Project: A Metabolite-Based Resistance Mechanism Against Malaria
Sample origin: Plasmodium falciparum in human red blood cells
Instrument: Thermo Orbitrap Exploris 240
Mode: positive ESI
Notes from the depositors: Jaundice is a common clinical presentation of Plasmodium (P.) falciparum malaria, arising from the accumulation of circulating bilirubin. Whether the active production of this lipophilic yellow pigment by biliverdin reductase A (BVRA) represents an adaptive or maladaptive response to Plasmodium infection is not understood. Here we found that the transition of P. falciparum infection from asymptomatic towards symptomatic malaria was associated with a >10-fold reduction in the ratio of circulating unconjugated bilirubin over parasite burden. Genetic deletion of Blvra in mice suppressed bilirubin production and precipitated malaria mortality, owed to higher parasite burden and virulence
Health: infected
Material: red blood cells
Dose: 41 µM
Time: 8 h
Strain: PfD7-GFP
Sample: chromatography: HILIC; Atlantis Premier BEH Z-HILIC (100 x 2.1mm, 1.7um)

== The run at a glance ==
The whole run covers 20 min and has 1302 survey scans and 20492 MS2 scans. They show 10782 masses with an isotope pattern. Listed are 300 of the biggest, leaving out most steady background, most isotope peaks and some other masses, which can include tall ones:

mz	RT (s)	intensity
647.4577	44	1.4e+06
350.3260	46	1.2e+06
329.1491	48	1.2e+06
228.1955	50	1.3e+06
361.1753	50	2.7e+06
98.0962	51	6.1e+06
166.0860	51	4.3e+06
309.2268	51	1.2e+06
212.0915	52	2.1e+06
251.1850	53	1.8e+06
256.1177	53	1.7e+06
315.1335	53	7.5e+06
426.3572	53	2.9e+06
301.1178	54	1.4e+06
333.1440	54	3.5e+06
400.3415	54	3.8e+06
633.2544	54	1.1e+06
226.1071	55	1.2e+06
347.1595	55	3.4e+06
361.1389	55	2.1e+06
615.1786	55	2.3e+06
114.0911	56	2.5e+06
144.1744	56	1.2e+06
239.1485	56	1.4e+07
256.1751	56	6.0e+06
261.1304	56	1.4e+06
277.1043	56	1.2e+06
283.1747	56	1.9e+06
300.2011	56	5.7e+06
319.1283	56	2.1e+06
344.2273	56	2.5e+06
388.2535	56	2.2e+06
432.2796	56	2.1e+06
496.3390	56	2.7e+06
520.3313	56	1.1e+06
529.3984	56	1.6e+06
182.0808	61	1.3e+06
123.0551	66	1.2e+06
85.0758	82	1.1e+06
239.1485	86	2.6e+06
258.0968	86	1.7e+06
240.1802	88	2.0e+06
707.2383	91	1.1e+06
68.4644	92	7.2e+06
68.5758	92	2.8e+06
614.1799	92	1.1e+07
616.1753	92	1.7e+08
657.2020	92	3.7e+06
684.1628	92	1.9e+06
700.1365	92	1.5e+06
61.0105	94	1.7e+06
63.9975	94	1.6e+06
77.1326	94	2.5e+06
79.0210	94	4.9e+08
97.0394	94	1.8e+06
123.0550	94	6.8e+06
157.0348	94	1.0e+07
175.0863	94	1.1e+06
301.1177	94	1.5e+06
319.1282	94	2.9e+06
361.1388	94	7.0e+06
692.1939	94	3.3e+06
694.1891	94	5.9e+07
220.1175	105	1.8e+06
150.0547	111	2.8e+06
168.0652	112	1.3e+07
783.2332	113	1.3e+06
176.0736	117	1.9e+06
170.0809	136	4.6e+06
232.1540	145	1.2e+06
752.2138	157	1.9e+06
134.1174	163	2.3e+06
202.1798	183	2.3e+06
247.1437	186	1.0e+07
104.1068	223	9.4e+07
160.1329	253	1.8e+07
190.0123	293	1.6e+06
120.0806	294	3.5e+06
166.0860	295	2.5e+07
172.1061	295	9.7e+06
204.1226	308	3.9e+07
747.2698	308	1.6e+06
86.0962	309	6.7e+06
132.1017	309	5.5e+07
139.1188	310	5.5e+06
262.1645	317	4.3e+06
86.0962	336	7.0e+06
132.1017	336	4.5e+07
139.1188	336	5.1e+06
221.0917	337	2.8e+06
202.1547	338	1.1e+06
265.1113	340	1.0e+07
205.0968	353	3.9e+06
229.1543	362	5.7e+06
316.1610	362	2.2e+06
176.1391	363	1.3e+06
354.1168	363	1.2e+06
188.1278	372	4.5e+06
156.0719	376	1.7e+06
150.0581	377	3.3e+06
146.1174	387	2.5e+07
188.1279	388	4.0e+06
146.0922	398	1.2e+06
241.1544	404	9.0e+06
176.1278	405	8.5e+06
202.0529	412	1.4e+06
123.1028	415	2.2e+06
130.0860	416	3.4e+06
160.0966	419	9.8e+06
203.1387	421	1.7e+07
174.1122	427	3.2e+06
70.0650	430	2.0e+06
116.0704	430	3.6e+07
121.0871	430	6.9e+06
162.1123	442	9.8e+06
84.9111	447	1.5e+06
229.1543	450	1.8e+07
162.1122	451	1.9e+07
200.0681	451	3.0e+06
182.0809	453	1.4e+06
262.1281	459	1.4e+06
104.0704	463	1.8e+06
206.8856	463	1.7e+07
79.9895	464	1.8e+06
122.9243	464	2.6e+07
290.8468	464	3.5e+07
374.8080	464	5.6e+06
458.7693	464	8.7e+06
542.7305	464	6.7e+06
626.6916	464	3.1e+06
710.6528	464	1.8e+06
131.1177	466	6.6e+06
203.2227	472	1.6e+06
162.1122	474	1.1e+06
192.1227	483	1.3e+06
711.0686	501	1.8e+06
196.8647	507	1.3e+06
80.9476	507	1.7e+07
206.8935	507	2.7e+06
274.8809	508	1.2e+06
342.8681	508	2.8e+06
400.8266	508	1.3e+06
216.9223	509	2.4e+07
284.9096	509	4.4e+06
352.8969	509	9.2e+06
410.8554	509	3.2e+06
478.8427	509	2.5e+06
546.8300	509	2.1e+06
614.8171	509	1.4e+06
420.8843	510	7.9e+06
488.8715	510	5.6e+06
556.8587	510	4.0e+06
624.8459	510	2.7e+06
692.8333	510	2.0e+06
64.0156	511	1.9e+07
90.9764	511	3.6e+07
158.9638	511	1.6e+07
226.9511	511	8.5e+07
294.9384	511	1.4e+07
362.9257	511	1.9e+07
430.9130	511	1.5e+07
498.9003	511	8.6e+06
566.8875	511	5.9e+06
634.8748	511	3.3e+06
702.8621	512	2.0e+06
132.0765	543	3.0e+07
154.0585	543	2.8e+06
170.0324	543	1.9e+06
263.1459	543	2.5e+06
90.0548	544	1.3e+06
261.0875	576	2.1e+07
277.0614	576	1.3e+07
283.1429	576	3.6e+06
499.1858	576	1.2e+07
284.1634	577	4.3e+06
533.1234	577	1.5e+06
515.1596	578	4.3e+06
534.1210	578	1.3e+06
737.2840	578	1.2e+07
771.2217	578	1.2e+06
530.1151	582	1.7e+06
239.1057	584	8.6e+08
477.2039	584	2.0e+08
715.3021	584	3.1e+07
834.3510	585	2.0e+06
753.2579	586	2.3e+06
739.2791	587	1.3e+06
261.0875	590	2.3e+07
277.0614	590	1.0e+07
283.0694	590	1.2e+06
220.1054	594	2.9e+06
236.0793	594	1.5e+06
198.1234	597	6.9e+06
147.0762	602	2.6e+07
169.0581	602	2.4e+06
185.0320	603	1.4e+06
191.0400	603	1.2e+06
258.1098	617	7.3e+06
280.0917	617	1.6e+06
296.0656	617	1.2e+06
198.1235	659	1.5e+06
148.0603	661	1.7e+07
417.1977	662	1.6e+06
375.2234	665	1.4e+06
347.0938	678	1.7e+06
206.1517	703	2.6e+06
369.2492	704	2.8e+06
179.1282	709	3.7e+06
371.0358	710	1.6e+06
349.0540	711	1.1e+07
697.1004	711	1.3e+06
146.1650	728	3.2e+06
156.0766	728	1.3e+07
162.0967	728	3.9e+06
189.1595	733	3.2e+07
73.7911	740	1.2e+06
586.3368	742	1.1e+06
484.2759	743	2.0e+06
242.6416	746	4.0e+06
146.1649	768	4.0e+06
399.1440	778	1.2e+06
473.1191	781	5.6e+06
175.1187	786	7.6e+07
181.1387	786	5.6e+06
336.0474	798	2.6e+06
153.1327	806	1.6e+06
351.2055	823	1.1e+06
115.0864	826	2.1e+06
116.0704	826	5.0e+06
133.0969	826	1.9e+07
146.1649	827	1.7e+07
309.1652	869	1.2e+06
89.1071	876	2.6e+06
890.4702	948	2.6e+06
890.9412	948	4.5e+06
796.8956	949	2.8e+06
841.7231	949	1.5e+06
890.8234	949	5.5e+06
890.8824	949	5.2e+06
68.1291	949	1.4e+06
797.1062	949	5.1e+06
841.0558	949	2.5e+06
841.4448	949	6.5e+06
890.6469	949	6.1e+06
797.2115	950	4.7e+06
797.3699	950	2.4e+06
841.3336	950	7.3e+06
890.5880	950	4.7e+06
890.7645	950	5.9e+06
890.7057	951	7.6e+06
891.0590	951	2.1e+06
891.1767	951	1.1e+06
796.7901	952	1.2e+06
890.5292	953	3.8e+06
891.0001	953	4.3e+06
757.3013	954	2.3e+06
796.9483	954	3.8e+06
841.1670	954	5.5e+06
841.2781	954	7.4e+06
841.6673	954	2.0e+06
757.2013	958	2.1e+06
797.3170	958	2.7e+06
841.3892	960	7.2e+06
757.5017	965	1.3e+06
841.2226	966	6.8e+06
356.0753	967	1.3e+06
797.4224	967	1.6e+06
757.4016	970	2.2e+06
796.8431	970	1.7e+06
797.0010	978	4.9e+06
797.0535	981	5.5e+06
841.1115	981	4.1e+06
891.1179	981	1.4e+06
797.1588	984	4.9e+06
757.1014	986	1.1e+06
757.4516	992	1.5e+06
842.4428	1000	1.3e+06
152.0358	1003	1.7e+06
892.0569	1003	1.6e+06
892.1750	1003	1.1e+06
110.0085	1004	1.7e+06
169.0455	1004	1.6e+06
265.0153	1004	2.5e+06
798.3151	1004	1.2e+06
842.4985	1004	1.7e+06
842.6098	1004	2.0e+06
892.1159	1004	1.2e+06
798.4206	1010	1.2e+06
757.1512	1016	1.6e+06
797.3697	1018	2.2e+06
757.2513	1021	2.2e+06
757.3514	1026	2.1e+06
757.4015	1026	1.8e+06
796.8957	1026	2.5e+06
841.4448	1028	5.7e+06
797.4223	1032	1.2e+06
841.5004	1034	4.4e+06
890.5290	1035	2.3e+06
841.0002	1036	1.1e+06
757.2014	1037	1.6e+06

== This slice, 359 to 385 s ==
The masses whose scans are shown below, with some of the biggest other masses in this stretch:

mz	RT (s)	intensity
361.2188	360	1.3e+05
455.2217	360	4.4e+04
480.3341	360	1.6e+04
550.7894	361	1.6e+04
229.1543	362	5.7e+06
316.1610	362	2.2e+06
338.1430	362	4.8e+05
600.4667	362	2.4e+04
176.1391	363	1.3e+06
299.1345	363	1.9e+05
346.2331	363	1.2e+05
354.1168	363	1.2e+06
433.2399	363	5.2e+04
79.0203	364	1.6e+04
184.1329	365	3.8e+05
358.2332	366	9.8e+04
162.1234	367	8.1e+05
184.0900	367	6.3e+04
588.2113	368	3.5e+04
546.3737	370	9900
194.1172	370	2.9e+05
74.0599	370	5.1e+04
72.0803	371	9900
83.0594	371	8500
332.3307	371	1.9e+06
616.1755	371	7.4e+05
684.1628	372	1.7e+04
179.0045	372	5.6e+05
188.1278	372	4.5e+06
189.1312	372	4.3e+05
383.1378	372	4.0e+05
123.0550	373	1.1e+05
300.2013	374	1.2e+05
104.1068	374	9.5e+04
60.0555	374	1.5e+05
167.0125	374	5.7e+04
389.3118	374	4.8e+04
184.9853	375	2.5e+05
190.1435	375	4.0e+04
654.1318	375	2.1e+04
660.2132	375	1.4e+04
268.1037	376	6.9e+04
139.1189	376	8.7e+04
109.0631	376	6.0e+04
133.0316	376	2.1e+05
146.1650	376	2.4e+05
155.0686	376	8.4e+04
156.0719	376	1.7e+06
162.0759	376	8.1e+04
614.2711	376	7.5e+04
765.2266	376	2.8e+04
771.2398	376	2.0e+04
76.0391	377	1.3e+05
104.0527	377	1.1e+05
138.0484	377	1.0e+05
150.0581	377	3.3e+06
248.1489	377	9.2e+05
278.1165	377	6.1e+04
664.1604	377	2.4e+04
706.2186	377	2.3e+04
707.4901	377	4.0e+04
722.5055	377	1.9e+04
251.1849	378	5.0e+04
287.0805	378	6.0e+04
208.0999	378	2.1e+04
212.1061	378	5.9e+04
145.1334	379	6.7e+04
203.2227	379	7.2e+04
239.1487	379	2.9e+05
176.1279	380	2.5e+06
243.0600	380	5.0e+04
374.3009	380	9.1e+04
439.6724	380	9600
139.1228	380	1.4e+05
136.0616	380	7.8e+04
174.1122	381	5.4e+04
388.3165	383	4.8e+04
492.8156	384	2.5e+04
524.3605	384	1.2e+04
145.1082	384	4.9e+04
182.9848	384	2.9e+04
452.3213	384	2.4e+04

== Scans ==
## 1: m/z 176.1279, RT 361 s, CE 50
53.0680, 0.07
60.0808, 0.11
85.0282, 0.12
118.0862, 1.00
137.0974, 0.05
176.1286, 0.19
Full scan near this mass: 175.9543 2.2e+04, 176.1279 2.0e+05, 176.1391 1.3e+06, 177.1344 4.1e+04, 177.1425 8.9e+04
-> Composition C8H18NO3+; not identified further.
Peak assignments: 60.0808: C3H10N+; 85.0282: C4H5O2+; 118.0862: C5H12NO2+; 176.1286: C8H18NO3+ precursor
Possible structures for C8H18NO3 [M]+ (probability): C[N+](C)(C)CC(=O)OCCCO (in silico), p=0.13; CC(O)COC(=O)C[N+](C)(C)C (in silico), p=0.05; not listed, p=0.82

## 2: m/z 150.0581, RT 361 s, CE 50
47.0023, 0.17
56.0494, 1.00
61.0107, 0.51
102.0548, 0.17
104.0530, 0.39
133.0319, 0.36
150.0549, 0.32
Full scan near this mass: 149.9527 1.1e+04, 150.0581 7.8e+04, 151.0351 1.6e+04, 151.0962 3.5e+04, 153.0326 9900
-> Methionine, C5H11NO2S, [M+H]+, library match (level 2). SMILES CSCCC(N)C(=O)O.
Peak assignments: 56.0494: C3H6N+; 61.0107: C2H5S+; 102.0548: C4H8NO2+; 104.0530: C4H10NS+; 133.0319: C5H9O2S+

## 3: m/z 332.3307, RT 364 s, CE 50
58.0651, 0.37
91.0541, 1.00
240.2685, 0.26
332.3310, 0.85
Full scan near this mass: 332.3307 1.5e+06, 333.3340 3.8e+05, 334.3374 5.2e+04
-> Benzyl-dimethyl-tetradecylammonium, CCCCCCCCCCCCCC[N+](C)(C)Cc1ccccc1 or a close isomer (C23H42N, [M]+).
Peak assignments: 58.0651: C3H8N+; 91.0541: C7H7+; 240.2685: C16H34N+; 332.3310: C23H42N+ precursor

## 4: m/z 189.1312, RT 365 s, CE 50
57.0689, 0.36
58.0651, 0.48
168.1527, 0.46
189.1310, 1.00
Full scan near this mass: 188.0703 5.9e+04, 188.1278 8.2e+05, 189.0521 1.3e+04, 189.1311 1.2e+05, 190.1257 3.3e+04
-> Composition C9H18NO3+; not identified further. The selected precursor is its M+1 isotope peak.

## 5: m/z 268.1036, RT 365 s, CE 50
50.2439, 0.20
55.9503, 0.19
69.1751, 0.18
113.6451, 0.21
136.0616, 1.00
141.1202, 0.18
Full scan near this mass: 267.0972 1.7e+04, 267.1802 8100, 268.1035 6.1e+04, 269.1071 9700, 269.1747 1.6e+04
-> Composition C10H14N5O4+; not identified further.
Peak assignments: 136.0616: C5H6N5+
Possible structures for C10H13N5O4 [M+H]+ (probability): 2-(hydroxymethyl)-5-(2-imino-1H-purin-9-yl)oxolane-3,4-diol, N=c1nc2c(c[nH]1)ncn2C1OC(CO)C(O)C1O, p=0.15; Adenosine, Nc1ncnc2c1ncn2C1OC(CO)C(O)C1O, p=0.07; 2-(6-aminopurin-9-yl)oxane-3,4,5-triol, Nc1ncnc2c1ncn2C1OCC(O)C(O)C1O, p=0.04; not listed, p=0.74

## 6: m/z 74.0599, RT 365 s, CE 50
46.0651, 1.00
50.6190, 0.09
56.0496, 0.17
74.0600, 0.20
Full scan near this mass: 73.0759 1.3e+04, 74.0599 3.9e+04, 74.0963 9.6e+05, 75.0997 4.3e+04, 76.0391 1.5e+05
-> Tentatively Dimethylformamide, CN(C)C=O (C3H7NO, [M+H]+). The spectrum may be mixed.
Peak assignments: 46.0651: C2H8N+; 56.0496: C3H6N+; 74.0600: C3H8NO+ precursor
Possible structures for C3H7NO [M+H]+ (probability): Dimethylformamide, CN(C)C=O, p=0.53; N-Methylacetamide, CNC(C)=O, p=0.13; Aminoacetone, CC(=O)CN, p=0.04; Propanamide, CCC(N)=O, p=0.03; not listed, p=0.27

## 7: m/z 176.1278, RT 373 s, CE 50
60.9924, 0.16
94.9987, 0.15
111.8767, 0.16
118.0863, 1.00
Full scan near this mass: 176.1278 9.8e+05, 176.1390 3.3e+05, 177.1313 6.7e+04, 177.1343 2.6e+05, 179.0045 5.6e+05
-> Ion C8H18NO3+, likely [M+H]+ of C8H17NO3; structure open.
Peak assignments: 60.9924: CHO3+; 118.0863: C5H12NO2+

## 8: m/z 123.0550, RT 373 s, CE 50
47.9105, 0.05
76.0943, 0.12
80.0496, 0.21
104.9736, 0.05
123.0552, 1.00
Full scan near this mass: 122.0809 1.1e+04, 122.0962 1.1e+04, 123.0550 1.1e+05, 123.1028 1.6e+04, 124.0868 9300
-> Ion C6H7N2O+, likely [M+H]+ of C6H6N2O; structure open.

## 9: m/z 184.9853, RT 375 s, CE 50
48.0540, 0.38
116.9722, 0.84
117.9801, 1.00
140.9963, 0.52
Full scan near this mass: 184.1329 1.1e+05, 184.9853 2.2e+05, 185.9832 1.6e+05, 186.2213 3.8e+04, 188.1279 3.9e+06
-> Reads as inorganic or metal-containing ion. A better scan would help confirm this.

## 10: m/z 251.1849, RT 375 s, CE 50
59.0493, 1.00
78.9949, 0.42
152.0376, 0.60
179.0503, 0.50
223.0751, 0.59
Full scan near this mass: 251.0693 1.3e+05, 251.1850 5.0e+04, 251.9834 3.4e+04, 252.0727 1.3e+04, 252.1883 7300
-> Best ion formula, uncertain: C12H27O5+. A better scan would help confirm this. The spectrum may be mixed.

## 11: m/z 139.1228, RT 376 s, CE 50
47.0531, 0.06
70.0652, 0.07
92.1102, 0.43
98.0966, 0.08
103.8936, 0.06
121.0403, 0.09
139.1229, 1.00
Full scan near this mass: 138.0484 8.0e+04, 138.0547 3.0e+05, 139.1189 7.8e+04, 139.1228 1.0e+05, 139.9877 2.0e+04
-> Composition C8H15N2+; not identified further. A better scan would help confirm this. The spectrum may be mixed.

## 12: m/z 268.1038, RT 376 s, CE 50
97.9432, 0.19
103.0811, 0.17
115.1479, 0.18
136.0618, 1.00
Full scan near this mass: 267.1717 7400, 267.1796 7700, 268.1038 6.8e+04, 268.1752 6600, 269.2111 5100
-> Best ion formula, uncertain: C10H14N5O4+.
Peak assignments: 136.0618: C5H6N5+
Possible structures for C10H13N5O4 [M+H]+ (probability): 2-(hydroxymethyl)-5-(2-imino-1H-purin-9-yl)oxolane-3,4-diol, N=c1nc2c(c[nH]1)ncn2C1OC(CO)C(O)C1O, p=0.15; Adenosine, Nc1ncnc2c1ncn2C1OC(CO)C(O)C1O, p=0.05; 2-(6-aminopurin-9-yl)oxane-3,4,5-triol, Nc1ncnc2c1ncn2C1OCC(O)C(O)C1O, p=0.03; not listed, p=0.77

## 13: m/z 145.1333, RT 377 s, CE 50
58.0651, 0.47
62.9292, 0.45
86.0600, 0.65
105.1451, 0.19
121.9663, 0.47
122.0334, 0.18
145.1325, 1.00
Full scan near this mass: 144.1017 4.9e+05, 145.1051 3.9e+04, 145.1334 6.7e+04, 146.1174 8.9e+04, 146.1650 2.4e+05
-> Composition C7H17N2O+; not identified further. The spectrum may be mixed.

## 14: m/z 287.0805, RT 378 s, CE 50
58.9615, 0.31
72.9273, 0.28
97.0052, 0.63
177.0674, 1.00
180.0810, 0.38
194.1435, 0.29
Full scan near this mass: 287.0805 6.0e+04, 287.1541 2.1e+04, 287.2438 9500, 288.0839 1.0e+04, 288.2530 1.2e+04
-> Tentatively CCC1(COP(C)(=O)OC)COP(C)(=O)OC1 (C9H20O6P2, [M+H]+). A better scan would help confirm this.
Peak assignments: 97.0052: CH6O3P+; 177.0674: C7H14O3P+
Possible structures for C9H20O6P2 [M+H]+ (probability): CCC1(COP(C)(=O)OC)COP(C)(=O)OC1, p=0.51; not listed, p=0.49

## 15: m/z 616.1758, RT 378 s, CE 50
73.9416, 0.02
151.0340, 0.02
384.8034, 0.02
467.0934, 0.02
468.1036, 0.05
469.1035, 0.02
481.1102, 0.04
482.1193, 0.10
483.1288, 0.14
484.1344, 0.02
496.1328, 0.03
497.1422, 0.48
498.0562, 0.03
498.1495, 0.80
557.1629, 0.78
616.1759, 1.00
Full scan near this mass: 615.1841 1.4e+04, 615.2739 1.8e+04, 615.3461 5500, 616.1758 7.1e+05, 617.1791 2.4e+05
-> Tentative formulas, best first: C28H30N3O13+, score 0.25.

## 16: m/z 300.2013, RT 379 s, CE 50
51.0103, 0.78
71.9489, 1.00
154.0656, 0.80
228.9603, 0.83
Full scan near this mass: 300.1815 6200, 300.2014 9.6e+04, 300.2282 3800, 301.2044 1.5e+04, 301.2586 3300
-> Best ion formula, uncertain: C12H30NO7+. A better scan would help confirm this. Some main peaks are unassigned, so the spectrum may be mixed.

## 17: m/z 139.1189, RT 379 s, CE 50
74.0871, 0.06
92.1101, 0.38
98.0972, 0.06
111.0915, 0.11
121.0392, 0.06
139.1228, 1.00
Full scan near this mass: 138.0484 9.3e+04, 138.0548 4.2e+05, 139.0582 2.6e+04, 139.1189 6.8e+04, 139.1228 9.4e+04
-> Not annotated. The spectrum may be mixed.

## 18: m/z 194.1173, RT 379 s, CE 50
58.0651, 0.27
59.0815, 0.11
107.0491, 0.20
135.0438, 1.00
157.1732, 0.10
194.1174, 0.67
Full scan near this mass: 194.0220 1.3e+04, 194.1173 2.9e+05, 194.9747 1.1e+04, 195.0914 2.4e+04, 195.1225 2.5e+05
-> Losses from the precursor: C3H9N to 135.0438. Small ions: 107.0491 C7H7O+, 58.0651 C3H8N+.

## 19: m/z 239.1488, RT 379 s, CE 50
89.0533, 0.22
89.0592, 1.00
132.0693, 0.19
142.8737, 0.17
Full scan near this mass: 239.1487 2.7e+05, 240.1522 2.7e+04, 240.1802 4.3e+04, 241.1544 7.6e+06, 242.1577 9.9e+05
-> Tentatively pentaethylene glycol, OCCOCCOCCOCCOCCO (C10H22O6, [M+H]+).
Peak assignments: 89.0592: C4H9O2+
Possible structures for C10H22O6 [M+H]+ (probability): pentaethylene glycol, OCCOCCOCCOCCOCCO, p=0.52; not listed, p=0.48

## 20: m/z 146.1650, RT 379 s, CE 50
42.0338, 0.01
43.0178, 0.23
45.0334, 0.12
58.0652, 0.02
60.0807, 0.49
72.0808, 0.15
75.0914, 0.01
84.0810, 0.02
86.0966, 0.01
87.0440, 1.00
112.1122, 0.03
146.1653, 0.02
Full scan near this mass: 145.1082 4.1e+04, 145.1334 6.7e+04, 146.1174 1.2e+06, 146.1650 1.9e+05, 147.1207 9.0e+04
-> Composition C7H20N3+; not identified further. The spectrum may be mixed.

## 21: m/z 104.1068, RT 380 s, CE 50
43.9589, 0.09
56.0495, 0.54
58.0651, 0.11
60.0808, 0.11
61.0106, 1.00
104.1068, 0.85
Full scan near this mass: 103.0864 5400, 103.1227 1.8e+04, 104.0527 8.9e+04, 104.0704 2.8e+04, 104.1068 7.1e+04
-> Composition C5H14NO+; not identified further. The spectrum may be mixed.

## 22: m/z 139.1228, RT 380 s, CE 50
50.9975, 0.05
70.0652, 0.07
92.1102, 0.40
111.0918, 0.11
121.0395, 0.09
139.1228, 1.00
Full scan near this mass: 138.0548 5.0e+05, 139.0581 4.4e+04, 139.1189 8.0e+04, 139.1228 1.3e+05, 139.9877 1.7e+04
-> Composition C8H15N2+; not identified further. The spectrum may be mixed.

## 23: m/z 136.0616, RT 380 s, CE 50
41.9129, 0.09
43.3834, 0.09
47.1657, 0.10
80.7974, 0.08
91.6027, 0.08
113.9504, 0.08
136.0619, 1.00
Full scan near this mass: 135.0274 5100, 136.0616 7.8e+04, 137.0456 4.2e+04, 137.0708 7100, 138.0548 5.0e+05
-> Composition C5H6N5+; not identified further. A better scan would help confirm this.

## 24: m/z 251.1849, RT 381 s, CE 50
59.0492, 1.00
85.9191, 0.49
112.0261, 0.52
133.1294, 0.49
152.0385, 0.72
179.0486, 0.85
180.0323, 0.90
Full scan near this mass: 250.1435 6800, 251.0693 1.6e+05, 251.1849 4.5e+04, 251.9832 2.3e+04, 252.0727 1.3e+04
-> Best ion formula, uncertain: C12H27O5+. Some main peaks are unassigned, so the spectrum may be mixed. The spectrum may be mixed.

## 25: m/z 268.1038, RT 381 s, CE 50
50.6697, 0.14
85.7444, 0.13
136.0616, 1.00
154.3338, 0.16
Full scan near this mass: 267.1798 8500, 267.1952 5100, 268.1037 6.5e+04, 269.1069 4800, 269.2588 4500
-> Composition C10H14N5O4+; not identified further. A better scan would help confirm this.
Peak assignments: 136.0616: C5H6N5+
Possible structures for C10H13N5O4 [M+H]+ (probability): 2-(hydroxymethyl)-5-(2-imino-1H-purin-9-yl)oxolane-3,4-diol, N=c1nc2c(c[nH]1)ncn2C1OC(CO)C(O)C1O, p=0.12; Adenosine, Nc1ncnc2c1ncn2C1OC(CO)C(O)C1O, p=0.05; 2-(6-aminopurin-9-yl)oxane-3,4,5-triol, Nc1ncnc2c1ncn2C1OCC(O)C(O)C1O, p=0.04; not listed, p=0.79

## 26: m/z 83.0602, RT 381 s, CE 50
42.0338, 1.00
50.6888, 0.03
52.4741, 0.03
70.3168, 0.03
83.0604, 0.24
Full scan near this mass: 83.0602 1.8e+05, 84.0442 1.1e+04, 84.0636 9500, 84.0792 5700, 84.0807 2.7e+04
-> Composition C4H7N2+; not identified further. A better scan would help confirm this.
Peak assignments: 42.0338: C2H4N+; 83.0604: C4H7N2+ precursor

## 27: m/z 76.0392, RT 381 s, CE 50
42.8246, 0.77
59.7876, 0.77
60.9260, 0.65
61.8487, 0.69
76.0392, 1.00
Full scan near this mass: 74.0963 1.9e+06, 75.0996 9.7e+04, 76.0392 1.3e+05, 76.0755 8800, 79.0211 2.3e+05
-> Composition C2H6NO2+; not identified further. A better scan would help confirm this. Some main peaks are unassigned, so the spectrum may be mixed.

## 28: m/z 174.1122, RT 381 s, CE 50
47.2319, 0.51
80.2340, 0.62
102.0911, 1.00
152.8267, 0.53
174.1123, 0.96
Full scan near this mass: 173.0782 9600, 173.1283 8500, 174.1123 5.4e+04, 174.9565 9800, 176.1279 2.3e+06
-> Composition C8H16NO3+; not identified further. A better scan would help confirm this.

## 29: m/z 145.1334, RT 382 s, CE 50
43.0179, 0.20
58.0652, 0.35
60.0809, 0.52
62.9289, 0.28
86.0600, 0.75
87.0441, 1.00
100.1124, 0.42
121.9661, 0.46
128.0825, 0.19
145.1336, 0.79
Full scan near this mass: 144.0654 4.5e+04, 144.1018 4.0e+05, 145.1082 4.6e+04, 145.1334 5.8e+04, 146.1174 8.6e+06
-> Composition C7H17N2O+; not identified further. The spectrum may be mixed.
Peak assignments: 43.0179: C2H3O+; 58.0652: C3H8N+; 60.0809: C3H10N+; 86.0600: C4H8NO+; 100.1124: C6H14N+; 145.1336: C7H17N2O+ precursor
Possible structures for C7H17N2O [M]+ (probability): [2-(ethylamino)-2-oxoethyl]-trimethylazanium, CCNC(=O)C[N+](C)(C)C, p=0.16; 4-aminobutanoyl(trimethyl)azanium, C[N+](C)(C)C(=O)CCCN, p=0.06; [2-(dimethylamino)-2-oxoethyl]-trimethylazanium, CN(C)C(=O)C[N+](C)(C)C, p=0.05; [(2S)-1-amino-1-oxobutan-2-yl]-trimethylazanium, CCC(C(N)=O)[N+](C)(C)C, p=0.04; not listed, p=0.69

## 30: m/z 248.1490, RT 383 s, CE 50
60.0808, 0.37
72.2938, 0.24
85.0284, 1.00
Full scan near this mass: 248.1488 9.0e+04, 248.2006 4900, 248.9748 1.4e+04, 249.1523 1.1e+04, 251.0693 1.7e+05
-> Likely the lipid CAR 4:0;O (C11H21NO5, [M+H]+).
Peak assignments: 60.0808: C3H10N+; 85.0284: C4H5O2+

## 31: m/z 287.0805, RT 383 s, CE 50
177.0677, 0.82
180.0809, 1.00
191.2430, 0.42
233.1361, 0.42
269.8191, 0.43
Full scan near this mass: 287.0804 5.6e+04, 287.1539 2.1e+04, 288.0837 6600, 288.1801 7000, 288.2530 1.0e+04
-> Best ion formula, uncertain: C9H21O6P2+. A better scan would help confirm this. Some main peaks are unassigned, so the spectrum may be mixed.

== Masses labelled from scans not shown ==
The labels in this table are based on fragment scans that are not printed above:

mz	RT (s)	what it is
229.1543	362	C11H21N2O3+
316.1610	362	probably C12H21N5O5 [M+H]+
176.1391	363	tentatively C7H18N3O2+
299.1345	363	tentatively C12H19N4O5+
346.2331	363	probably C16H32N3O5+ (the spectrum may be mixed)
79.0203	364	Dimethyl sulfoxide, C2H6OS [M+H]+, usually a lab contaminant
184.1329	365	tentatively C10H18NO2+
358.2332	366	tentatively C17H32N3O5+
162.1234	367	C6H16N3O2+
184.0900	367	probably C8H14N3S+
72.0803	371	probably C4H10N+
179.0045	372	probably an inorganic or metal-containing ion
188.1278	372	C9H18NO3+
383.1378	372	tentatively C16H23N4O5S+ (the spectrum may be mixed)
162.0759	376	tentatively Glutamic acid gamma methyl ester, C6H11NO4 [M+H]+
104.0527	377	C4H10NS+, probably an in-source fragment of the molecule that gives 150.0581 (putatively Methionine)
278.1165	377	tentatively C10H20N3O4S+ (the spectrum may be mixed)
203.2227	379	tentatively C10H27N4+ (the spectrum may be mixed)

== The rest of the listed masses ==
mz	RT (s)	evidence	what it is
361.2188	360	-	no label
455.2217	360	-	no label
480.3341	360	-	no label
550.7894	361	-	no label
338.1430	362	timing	probably [M+Na]+ of the molecule that gives 316.1610 (C12H21N5O5)
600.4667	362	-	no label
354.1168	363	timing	probably [M+K]+ of the molecule that gives 316.1610 (C12H21N5O5)
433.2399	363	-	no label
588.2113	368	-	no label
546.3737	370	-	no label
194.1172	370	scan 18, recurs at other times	no label (perhaps background, or a peak's tail)
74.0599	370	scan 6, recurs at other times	tentatively Dimethylformamide, C3H7NO [M+H]+ (the spectrum may be mixed), usually a lab contaminant (perhaps background, or a peak's tail)
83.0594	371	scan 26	probably C4H7N2+
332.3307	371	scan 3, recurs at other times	Benzyl-dimethyl-tetradecylammonium or an isomer, C23H42N [M]+, usually a lab contaminant (perhaps background, or a peak's tail)
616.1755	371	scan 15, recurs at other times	no label (perhaps background, or a peak's tail)
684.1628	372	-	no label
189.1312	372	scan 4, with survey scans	probably an isotope peak of 188.1278
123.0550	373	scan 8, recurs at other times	probably C6H6N2O [M+H]+ (perhaps background, or a peak's tail)
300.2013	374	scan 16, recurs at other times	tentatively C12H30NO7+ (the spectrum may be mixed) (perhaps background, or a peak's tail)
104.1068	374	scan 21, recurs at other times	probably C5H14NO+ (the spectrum may be mixed) (perhaps background, or a peak's tail)
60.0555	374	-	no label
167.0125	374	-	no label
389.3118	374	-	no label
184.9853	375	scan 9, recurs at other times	probably an inorganic or metal-containing ion (perhaps background, or a peak's tail)
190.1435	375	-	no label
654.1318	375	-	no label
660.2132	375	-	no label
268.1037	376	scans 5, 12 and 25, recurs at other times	C10H14N5O4+ (perhaps background, or a peak's tail)
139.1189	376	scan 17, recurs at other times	no label (perhaps background, or a peak's tail)
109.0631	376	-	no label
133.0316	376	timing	probably [M+H-NH3]+ of the molecule that gives 150.0581 (putatively Methionine)
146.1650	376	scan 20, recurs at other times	probably C7H20N3+ (the spectrum may be mixed) (perhaps background, or a peak's tail)
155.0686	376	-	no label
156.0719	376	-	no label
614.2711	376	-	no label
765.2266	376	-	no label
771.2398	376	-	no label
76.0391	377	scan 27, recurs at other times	probably C2H6NO2+ (the spectrum may be mixed) (perhaps background, or a peak's tail)
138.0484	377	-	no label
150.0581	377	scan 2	putatively Methionine, C5H11NO2S [M+H]+
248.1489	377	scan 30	likely CAR 4:0;O, C11H21NO5 [M+H]+
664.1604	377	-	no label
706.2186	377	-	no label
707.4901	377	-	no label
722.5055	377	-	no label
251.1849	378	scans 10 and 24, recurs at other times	tentatively C12H27O5+ (the spectrum may be mixed) (perhaps background, or a peak's tail)
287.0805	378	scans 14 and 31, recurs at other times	tentatively CCC1(COP(C)(=O)OC)COP(C)(=O)OC1, C9H20O6P2 [M+H]+, usually a lab contaminant (perhaps background, or a peak's tail)
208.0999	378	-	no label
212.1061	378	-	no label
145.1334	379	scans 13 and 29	probably C7H17N2O+ (the spectrum may be mixed)
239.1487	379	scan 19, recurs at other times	tentatively pentaethylene glycol, C10H22O6 [M+H]+, usually a lab contaminant (perhaps background, or a peak's tail)
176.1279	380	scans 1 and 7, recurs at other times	probably C8H17NO3 [M+H]+ (perhaps background, or a peak's tail)
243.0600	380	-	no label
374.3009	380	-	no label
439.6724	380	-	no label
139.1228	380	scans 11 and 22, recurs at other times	probably C8H15N2+ (the spectrum may be mixed) (perhaps background, or a peak's tail)
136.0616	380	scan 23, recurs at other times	probably C5H6N5+ (perhaps background, or a peak's tail)
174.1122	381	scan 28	probably C8H16NO3+
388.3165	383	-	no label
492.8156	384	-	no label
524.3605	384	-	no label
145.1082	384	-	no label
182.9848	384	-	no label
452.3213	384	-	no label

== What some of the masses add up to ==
- At 362 s, 3 masses probably come from one molecule, C12H21N5O5: 316.1610 [M+H]+, 338.1430 [M+Na]+ and 354.1168 [M+K]+.
- At 377 s, 3 masses probably come from one molecule, putatively Methionine (C5H11NO2S): 150.0581 [M+H]+, 133.0316 [M+H-NH3]+ and 104.0527 fragment.